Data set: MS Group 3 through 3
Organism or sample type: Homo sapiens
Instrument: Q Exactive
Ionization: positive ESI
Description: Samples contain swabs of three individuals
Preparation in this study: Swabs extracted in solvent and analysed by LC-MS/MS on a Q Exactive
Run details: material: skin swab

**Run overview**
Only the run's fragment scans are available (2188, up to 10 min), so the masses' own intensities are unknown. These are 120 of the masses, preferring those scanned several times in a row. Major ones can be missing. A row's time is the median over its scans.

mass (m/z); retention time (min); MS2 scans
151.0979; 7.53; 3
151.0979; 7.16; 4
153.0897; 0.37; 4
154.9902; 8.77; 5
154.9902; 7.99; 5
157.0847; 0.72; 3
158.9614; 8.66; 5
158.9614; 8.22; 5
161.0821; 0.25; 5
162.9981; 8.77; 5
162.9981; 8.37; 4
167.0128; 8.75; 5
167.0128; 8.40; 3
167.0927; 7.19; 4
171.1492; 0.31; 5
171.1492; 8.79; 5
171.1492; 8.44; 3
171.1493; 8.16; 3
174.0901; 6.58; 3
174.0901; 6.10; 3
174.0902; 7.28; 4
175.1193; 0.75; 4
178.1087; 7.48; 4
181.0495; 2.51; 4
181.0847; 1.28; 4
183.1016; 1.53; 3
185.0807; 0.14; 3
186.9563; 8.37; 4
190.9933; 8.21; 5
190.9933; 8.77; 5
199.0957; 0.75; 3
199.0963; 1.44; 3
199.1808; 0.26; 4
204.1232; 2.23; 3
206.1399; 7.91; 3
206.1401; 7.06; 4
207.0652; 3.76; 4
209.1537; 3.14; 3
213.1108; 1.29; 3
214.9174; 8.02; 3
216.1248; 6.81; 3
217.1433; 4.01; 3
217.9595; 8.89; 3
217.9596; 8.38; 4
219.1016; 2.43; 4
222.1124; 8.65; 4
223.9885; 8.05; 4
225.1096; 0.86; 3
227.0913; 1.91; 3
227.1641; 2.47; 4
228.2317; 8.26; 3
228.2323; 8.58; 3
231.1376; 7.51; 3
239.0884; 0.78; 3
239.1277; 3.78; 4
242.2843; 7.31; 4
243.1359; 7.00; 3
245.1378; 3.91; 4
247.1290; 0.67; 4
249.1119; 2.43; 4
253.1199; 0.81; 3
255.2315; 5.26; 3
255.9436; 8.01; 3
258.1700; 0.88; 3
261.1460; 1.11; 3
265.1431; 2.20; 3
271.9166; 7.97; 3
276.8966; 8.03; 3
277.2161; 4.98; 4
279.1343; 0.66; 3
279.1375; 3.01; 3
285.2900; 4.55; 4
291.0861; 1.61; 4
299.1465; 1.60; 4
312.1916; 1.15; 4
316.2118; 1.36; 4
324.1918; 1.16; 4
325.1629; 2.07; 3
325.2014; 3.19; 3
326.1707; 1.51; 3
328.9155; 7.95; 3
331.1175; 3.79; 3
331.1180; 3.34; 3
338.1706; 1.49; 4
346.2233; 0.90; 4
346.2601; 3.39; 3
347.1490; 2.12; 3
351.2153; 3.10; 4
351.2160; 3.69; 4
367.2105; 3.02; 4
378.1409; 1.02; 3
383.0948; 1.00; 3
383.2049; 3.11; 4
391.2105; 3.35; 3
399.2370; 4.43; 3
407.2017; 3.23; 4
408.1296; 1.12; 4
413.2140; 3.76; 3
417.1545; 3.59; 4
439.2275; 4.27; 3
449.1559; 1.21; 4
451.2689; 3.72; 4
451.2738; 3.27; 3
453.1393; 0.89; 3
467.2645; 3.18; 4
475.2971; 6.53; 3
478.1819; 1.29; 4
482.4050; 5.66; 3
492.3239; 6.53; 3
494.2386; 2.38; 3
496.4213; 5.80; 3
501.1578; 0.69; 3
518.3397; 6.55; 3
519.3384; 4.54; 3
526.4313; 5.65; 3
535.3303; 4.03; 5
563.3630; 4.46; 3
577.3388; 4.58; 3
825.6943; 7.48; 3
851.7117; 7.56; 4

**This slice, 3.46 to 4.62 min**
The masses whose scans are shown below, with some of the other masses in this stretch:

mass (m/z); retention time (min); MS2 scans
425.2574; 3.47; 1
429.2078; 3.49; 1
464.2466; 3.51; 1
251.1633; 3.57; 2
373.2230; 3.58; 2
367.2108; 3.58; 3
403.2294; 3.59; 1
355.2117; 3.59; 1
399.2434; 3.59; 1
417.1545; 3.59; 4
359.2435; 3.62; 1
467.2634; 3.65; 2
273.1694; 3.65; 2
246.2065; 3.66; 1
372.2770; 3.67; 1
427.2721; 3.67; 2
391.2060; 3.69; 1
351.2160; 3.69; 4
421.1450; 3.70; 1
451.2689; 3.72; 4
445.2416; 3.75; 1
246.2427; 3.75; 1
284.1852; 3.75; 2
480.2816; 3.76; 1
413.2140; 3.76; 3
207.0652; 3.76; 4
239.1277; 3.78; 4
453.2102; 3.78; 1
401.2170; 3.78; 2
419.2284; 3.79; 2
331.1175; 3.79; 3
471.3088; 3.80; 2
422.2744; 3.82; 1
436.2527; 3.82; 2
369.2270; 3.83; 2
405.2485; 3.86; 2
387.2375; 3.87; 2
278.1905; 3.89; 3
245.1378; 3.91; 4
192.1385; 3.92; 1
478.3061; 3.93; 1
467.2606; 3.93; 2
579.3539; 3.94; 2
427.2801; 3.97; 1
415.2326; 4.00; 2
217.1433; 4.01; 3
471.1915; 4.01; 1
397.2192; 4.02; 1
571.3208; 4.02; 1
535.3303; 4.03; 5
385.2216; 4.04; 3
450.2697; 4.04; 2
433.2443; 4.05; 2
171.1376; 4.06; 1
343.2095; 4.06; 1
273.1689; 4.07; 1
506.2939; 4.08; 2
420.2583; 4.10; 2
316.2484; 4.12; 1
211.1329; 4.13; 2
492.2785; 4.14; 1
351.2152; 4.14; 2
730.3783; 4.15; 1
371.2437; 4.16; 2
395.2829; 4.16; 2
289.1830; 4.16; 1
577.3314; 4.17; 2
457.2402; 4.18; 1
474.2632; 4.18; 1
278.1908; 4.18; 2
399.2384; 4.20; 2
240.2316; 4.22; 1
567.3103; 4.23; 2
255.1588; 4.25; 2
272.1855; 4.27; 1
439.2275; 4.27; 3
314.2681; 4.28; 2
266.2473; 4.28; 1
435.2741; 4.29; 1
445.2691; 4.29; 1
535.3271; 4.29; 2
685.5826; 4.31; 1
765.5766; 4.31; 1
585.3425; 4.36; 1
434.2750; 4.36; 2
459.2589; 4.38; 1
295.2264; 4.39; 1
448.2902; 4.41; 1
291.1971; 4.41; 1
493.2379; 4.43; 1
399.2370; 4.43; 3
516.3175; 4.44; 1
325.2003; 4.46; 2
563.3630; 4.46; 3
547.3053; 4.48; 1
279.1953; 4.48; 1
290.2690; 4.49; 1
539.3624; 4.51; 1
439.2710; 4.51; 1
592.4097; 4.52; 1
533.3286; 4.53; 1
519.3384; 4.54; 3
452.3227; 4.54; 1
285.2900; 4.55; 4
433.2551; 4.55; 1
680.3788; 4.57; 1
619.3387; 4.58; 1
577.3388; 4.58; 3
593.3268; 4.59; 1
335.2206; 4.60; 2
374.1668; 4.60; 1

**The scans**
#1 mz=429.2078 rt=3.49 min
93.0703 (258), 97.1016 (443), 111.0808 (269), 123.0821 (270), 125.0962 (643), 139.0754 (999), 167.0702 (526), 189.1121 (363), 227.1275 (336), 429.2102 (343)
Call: Formula candidates: C16H33N2O11+, score 0.69. Top candidate: [M+H]+ of C16H32N2O11. Assuming C16H33N2O11+: assigned product ions: 227.1275 C12H19O4+, 189.1121 C9H17O4+, 167.0702 C9H11O3+, 139.0754 C8H11O2+, 111.0808 C7H11O+, 97.1016 C7H13+, 93.0703 C7H9+.

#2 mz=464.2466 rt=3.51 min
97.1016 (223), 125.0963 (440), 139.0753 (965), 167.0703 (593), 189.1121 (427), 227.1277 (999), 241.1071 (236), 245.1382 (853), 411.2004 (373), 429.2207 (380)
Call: Tentative composition C21H38NO10+.
Peak formulas, by exact mass: 97.1016: C7H13+ | 139.0753: C8H11O2+ | 167.0703: C9H11O3+ | 189.1121: C9H17O4+ | 227.1277: C12H19O4+ | 241.1071: C12H17O5+ | 245.1382: C12H21O5+ | 411.2004: C21H31O8+ (loss of 2 H2O + NH3)

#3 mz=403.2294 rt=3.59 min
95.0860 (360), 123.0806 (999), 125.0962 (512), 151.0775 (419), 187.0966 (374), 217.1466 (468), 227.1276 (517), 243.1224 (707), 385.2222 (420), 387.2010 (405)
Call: By mass alone: 95.0860 C7H11+.

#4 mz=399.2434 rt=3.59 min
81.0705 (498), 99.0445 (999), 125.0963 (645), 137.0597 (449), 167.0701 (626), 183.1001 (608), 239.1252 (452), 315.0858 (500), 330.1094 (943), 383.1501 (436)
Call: By mass alone: 99.0445 C5H7O2+, 81.0705 C6H9+.

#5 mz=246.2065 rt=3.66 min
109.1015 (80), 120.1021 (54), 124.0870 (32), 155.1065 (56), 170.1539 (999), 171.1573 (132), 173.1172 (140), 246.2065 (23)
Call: Tentative composition C13H28NO3+. (p = 0.78).
Peak formulas, by exact mass: 109.1015: C8H13+ | 120.1021: C5H14NO2+ | 170.1539: C10H20NO+ (loss of C3H8O2) | 173.1172: C9H17O3+ (loss of C4H11N) | 246.2065: C13H28NO3+ precursor

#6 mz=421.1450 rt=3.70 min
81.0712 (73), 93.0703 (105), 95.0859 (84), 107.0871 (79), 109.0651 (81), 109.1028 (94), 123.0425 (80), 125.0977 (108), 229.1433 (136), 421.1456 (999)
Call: By mass alone: 109.0651 C7H9O+, 95.0859 C7H11+, 93.0703 C7H9+.

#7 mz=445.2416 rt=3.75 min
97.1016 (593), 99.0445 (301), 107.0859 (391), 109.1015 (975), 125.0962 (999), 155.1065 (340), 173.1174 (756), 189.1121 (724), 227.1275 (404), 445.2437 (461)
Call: Likely formula C22H36O9 ([M+H]+, ion C22H37O9+). (p = 0.72).
Peak formulas, by exact mass: 97.1016: C7H13+ | 99.0445: C5H7O2+ | 107.0859: C8H11+ | 109.1015: C8H13+ | 155.1065: C9H15O2+ | 173.1174: C9H17O3+ | 189.1121: C9H17O4+ | 227.1275: C12H19O4+ | 445.2437: C22H37O9+ precursor

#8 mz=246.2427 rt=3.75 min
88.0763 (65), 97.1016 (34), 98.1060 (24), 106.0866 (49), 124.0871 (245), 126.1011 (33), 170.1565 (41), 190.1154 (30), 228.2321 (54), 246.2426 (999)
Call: Tentative composition C14H32NO2+.

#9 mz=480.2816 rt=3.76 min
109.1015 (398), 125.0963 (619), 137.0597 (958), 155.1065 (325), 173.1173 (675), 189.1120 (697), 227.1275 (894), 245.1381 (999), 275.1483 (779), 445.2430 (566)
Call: Tentative composition C22H42NO10+.
Peak formulas, by exact mass: 109.1015: C8H13+ | 137.0597: C8H9O2+ | 155.1065: C9H15O2+ | 173.1173: C9H17O3+ | 189.1120: C9H17O4+ | 227.1275: C12H19O4+ | 245.1381: C12H21O5+ | 275.1483: C13H23O6+ | 445.2430: C22H37O9+ (loss of H2O + NH3)

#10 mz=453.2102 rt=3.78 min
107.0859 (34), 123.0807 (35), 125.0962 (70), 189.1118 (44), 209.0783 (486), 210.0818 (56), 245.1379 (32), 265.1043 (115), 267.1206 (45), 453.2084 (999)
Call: Likely formula C21H34O9 ([M+Na]+, ion C21H34NaO9+). (p = 0.88).
Peak formulas, by exact mass: 107.0859: C8H11+ | 189.1118: C9H17O4+ | 209.0783: C9H14NaO4+ | 245.1379: C12H21O5+ | 265.1043: C12H18NaO5+ | 267.1206: C12H20NaO5+ | 453.2084: C21H34NaO9+ precursor

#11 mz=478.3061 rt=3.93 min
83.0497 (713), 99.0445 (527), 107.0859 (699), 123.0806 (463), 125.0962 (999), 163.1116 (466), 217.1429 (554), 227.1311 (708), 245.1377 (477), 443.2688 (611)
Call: Neutral losses: H2O + NH3 to 443.2688. By mass alone: 107.0859 C8H11+, 99.0445 C5H7O2+, 83.0497 C5H7O+. Formula candidates: C29H40N3O3+, score 0.49.

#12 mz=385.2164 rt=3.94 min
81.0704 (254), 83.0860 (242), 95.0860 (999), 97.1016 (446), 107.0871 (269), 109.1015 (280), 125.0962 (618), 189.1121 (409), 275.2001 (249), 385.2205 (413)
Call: By mass alone: 109.1015 C8H13+, 97.1016 C7H13+, 95.0860 C7H11+, 83.0860 C6H11+, 81.0704 C6H9+.

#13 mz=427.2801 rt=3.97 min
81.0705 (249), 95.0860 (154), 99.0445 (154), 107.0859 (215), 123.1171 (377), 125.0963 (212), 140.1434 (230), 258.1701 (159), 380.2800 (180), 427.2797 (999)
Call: Formula candidates: C22H39N2O6+, score 0.67. Top candidate: [M+H]+ of C22H38N2O6. Assuming C22H39N2O6+: assigned product ions: 258.1701 C13H24NO4+, 140.1434 C9H18N+, 123.1171 C9H15+, 107.0859 C8H11+, 99.0445 C5H7O2+, 95.0860 C7H11+, 81.0705 C6H9+.

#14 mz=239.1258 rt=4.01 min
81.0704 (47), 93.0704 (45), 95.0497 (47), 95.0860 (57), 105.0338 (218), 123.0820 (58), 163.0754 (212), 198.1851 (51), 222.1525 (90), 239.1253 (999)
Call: Composition C11H20NaO4+; not identified further. Another ion of the same compound would help confirm this.

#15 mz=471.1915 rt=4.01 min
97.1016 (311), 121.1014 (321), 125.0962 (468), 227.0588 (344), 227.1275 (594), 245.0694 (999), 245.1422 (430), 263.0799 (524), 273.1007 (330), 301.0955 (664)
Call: By mass alone: 97.1016 C7H13+. Formula candidates: C28H27N2O5+, score 0.41.

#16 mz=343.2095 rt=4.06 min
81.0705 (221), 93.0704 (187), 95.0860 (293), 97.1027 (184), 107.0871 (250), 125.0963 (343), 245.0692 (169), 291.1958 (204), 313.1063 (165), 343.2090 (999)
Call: By mass alone: 95.0860 C7H11+, 93.0704 C7H9+, 81.0705 C6H9+.

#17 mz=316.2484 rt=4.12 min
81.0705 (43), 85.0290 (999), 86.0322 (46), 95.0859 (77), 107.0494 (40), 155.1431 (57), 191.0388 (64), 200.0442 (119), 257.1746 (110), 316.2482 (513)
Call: Level 3: CAR 10:0 | C17H33NO4 | [M+H]+.
Peak formulas, by exact mass: 81.0705: C6H9+ | 85.0290: C4H5O2+ | 95.0859: C7H11+ | 107.0494: C7H7O+ | 155.1431: C10H19O+ | 257.1746: C14H25O4+ (loss of C3H9N) | 316.2482: C17H34NO4+ precursor

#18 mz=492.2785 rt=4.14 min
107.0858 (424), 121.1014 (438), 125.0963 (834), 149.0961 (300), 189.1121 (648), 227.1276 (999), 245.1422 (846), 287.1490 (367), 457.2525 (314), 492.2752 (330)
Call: By mass alone: 149.0961 C10H13O+, 107.0858 C8H11+.

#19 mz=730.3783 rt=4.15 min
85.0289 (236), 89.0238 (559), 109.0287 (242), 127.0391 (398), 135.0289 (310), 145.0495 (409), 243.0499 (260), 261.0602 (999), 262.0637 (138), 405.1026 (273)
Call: By mass alone: 127.0391 C6H7O3+, 109.0287 C6H5O2+, 89.0238 C3H5O3+, 85.0289 C4H5O2+. Formula candidates: C39H56NO12+, score 0.24.

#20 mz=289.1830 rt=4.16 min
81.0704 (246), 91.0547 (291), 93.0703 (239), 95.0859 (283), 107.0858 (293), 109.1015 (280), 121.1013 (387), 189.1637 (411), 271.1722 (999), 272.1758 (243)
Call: Neutral losses: H2O to 271.1722. Formula candidates: C15H29O3S+, score 0.75. Assuming C15H29O3S+: peaks explained: 271.1722 C15H27O2S+, 189.1637 C14H21+, 109.1015 C8H13+, 107.0858 C8H11+, 95.0859 C7H11+, 93.0703 C7H9+, 91.0547 C7H7+, 81.0704 C6H9+.

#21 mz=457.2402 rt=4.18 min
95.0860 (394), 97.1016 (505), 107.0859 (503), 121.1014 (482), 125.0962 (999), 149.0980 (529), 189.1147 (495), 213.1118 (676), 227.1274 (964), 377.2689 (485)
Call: Tentative composition C21H38NaO9+. Another ion of the same compound would help confirm this. (p = 0.66).
Peak formulas, by exact mass: 95.0860: C7H11+ | 97.1016: C7H13+ | 107.0859: C8H11+ | 213.1118: C11H17O4+ | 227.1274: C12H19O4+

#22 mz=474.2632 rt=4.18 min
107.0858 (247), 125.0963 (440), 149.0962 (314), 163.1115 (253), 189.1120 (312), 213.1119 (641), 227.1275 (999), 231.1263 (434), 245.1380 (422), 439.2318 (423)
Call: By mass alone: 149.0962 C10H13O+, 107.0858 C8H11+. Formula candidates: C22H40N3O6S+, score 0.13.

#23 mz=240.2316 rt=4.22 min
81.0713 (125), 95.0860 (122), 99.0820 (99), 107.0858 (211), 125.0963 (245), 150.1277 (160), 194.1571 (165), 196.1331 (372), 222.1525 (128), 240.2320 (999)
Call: Tentative composition C15H30NO+. This spectrum alone may not be enough to confirm it.

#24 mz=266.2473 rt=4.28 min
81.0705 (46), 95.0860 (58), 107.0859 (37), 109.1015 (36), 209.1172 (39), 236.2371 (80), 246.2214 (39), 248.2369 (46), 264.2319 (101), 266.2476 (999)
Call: Composition C17H32NO+; not identified further.

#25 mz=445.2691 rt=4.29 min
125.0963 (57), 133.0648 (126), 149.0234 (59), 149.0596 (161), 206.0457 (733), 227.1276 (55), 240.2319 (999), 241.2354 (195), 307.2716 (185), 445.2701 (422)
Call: Likely CCCCCCCCCCCC(=O)NCCC[N+](C)(C)CC(O)CS(=O)(=O)[O-] or a close isomer (C20H42N2O5S, [M+Na]+). (p = 0.72).
Peak formulas, by exact mass: 133.0648: C9H9O+ | 149.0234: C8H5O3+ | 149.0596: C9H9O2+ | 227.1276: C12H19O4+ | 240.2319: C15H30NO+ | 307.2716: C17H36N2NaO+ | 445.2701: C20H42N2NaO5S+ precursor

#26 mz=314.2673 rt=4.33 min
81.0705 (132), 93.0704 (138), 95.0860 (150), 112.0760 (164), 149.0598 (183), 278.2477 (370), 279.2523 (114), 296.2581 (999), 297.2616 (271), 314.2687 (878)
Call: Likely formula C18H35NO3 ([M+H]+, ion C18H36NO3+). (p = 0.81).
Peak formulas, by exact mass: 81.0705: C6H9+ | 93.0704: C7H9+ | 95.0860: C7H11+ | 112.0760: C6H10NO+ | 278.2477: C18H32NO+ (loss of 2 H2O) | 296.2581: C18H34NO2+ (loss of H2O) | 314.2687: C18H36NO3+ precursor

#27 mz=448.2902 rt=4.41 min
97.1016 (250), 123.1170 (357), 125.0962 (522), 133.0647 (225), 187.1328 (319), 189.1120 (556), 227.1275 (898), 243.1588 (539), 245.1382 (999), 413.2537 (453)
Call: Tentative composition C22H42NO8+.
Peak formulas, by exact mass: 97.1016: C7H13+ | 123.1170: C9H15+ | 133.0647: C9H9O+ | 187.1328: C10H19O3+ | 189.1120: C9H17O4+ | 227.1275: C12H19O4+ | 243.1588: C13H23O4+ | 245.1382: C12H21O5+ | 413.2537: C22H37O7+ (loss of H2O + NH3)

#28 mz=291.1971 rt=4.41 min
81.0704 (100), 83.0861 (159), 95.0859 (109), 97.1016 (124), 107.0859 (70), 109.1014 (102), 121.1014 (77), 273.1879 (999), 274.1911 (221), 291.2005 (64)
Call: Neutral losses: H2O to 273.1879. By mass alone: 109.1014 C8H13+, 107.0859 C8H11+, 97.1016 C7H13+, 95.0859 C7H11+, 83.0861 C6H11+, 81.0704 C6H9+.

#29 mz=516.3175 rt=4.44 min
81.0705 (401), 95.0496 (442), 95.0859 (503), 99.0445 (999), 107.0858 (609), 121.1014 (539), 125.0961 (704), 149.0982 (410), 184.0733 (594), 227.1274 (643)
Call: By mass alone: 107.0858 C8H11+, 99.0445 C5H7O2+, 95.0859 C7H11+, 95.0496 C6H7O+, 81.0705 C6H9+.

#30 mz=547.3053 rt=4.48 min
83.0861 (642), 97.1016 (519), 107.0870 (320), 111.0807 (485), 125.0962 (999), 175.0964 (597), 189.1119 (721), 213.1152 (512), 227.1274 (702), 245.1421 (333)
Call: By mass alone: 111.0807 C7H11O+, 97.1016 C7H13+, 83.0861 C6H11+.

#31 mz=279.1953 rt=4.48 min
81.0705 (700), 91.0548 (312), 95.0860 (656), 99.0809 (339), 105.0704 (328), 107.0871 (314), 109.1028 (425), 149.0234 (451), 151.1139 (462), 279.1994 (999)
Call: By mass alone: 105.0704 C8H9+, 99.0809 C6H11O+, 95.0860 C7H11+, 91.0548 C7H7+, 81.0705 C6H9+.

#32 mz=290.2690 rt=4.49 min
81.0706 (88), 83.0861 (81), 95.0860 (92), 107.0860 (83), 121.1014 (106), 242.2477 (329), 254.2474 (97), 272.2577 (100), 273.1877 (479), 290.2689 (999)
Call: Tentative composition C16H36NO3+. (p = 0.59).
Peak formulas, by exact mass: 81.0706: C6H9+ | 83.0861: C6H11+ | 95.0860: C7H11+ | 107.0860: C8H11+ | 242.2477: C15H32NO+ (loss of CH4O2) | 254.2474: C16H32NO+ (loss of 2 H2O) | 272.2577: C16H34NO2+ (loss of H2O) | 290.2689: C16H36NO3+ precursor

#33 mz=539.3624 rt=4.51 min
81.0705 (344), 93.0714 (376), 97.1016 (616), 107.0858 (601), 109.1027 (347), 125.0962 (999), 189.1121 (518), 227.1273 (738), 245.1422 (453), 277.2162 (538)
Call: By mass alone: 107.0858 C8H11+, 97.1016 C7H13+, 81.0705 C6H9+.

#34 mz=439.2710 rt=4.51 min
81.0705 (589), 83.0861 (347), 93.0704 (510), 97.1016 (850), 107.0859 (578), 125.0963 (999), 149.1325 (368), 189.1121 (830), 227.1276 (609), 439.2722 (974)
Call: By mass alone: 149.1325 C11H17+, 107.0859 C8H11+, 97.1016 C7H13+, 93.0704 C7H9+, 83.0861 C6H11+, 81.0705 C6H9+.

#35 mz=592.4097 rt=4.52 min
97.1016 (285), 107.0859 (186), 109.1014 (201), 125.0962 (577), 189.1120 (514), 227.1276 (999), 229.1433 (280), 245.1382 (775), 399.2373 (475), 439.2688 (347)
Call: By mass alone: 109.1014 C8H13+, 107.0859 C8H11+, 97.1016 C7H13+.

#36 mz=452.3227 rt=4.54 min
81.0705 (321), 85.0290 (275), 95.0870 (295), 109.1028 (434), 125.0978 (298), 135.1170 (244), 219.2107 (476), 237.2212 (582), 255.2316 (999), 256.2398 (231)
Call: By mass alone: 135.1170 C10H15+, 85.0290 C4H5O2+, 81.0705 C6H9+. Formula candidates: C22H46NO8+, score 0.39.

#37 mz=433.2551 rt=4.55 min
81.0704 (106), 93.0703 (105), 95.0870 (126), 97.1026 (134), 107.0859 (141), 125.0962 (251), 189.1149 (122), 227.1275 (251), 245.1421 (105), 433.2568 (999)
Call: By mass alone: 107.0859 C8H11+, 93.0703 C7H9+, 81.0704 C6H9+. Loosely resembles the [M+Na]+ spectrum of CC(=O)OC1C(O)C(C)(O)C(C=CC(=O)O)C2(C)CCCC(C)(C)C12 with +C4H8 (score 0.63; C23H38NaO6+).

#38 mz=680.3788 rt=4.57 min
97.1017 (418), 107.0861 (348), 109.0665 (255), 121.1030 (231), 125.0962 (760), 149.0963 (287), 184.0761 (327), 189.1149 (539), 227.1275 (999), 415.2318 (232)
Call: By mass alone: 149.0963 C10H13O+, 107.0861 C8H11+, 97.1017 C7H13+.

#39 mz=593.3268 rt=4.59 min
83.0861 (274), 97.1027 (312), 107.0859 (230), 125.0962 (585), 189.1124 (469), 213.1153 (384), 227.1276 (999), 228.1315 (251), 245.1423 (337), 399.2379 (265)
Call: By mass alone: 107.0859 C8H11+, 83.0861 C6H11+.

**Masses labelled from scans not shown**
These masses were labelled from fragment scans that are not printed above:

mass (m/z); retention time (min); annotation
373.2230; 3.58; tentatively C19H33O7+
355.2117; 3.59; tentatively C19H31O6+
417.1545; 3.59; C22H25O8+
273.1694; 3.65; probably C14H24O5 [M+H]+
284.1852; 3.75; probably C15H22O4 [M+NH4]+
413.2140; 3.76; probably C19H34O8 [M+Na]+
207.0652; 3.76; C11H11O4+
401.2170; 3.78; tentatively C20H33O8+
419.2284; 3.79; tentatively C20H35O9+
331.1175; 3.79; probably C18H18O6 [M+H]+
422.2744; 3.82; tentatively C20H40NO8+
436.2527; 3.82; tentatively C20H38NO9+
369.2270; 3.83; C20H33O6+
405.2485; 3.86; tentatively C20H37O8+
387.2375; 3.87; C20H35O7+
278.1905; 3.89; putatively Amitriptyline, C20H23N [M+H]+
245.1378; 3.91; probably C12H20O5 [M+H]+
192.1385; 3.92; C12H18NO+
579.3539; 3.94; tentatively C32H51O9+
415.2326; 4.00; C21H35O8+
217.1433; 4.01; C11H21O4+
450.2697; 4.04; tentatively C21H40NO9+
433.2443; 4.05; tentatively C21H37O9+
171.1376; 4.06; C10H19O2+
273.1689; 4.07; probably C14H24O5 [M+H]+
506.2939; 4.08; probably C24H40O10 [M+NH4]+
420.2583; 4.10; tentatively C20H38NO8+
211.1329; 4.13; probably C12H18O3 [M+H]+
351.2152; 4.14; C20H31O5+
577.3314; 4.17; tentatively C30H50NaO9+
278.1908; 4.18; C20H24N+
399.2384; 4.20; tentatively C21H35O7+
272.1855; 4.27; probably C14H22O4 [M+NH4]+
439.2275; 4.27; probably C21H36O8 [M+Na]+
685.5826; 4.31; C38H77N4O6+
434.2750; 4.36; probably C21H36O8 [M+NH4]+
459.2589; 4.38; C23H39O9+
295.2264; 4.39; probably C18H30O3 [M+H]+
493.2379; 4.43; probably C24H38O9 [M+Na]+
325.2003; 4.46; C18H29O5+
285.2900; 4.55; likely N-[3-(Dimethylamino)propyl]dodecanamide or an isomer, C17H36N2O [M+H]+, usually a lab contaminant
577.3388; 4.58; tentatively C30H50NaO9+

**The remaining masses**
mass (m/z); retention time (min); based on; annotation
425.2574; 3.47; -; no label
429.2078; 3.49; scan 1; no label
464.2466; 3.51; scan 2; tentatively C21H38NO10+
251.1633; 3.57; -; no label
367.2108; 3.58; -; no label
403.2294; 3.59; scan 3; no label
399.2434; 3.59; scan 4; no label
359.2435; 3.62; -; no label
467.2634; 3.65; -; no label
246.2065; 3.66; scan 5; tentatively C13H28NO3+
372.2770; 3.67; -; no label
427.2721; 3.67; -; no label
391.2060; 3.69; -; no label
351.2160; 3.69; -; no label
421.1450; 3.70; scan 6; no label
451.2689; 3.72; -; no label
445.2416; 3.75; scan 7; probably C22H36O9 [M+H]+
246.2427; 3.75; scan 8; tentatively C14H32NO2+
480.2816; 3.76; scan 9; tentatively C22H42NO10+
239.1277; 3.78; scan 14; probably C11H20NaO4+
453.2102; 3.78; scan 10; probably C21H34O9 [M+Na]+
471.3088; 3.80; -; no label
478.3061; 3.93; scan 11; no label
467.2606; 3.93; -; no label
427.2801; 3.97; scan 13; no label
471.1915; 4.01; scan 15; no label
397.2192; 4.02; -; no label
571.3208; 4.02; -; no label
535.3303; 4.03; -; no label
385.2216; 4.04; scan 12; no label
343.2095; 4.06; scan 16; no label
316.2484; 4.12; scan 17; CAR 10:0, C17H33NO4 [M+H]+
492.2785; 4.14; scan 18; no label
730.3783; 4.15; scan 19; no label
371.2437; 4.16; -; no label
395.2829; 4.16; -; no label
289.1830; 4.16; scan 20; no label
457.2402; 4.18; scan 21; tentatively C21H38NaO9+
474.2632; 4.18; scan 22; no label
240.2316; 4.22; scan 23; tentatively C15H30NO+
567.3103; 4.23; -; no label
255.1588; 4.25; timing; probably [M+H]+ of the molecule that gives 272.1855 (C14H22O4)
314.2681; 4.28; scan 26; probably C18H35NO3 [M+H]+
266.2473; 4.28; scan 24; probably C17H32NO+
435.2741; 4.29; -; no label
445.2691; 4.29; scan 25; likely CCCCCCCCCCCC(=O)NCCC[N+](C)(C)CC(O)CS(=O)(=O)[O-] or an isomer, C20H42N2O5S [M+Na]+, usually a lab contaminant
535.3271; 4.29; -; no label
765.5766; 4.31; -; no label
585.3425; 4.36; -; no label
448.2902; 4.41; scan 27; tentatively C22H42NO8+
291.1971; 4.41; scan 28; no label
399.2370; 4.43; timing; probably [M+H-H2O]+ of the molecule that gives 434.2750 (C21H36O8)
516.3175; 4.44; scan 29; no label
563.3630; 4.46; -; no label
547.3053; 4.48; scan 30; no label
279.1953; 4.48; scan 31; no label
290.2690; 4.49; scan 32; tentatively C16H36NO3+
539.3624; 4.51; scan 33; no label
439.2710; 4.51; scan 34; no label
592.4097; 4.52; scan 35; no label
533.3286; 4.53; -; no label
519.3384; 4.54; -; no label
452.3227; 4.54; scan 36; no label
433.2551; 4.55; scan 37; no label
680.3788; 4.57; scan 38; no label
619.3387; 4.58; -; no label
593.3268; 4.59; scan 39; no label
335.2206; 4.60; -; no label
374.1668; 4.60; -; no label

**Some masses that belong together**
- At 4.27 min, 2 masses probably come from one molecule, C14H22O4: 272.1855 [M+NH4]+ and 255.1588 [M+H]+.
- At 4.36 min, 2 masses probably come from one molecule, C21H36O8: 434.2750 [M+NH4]+ and 399.2370 [M+H-H2O]+.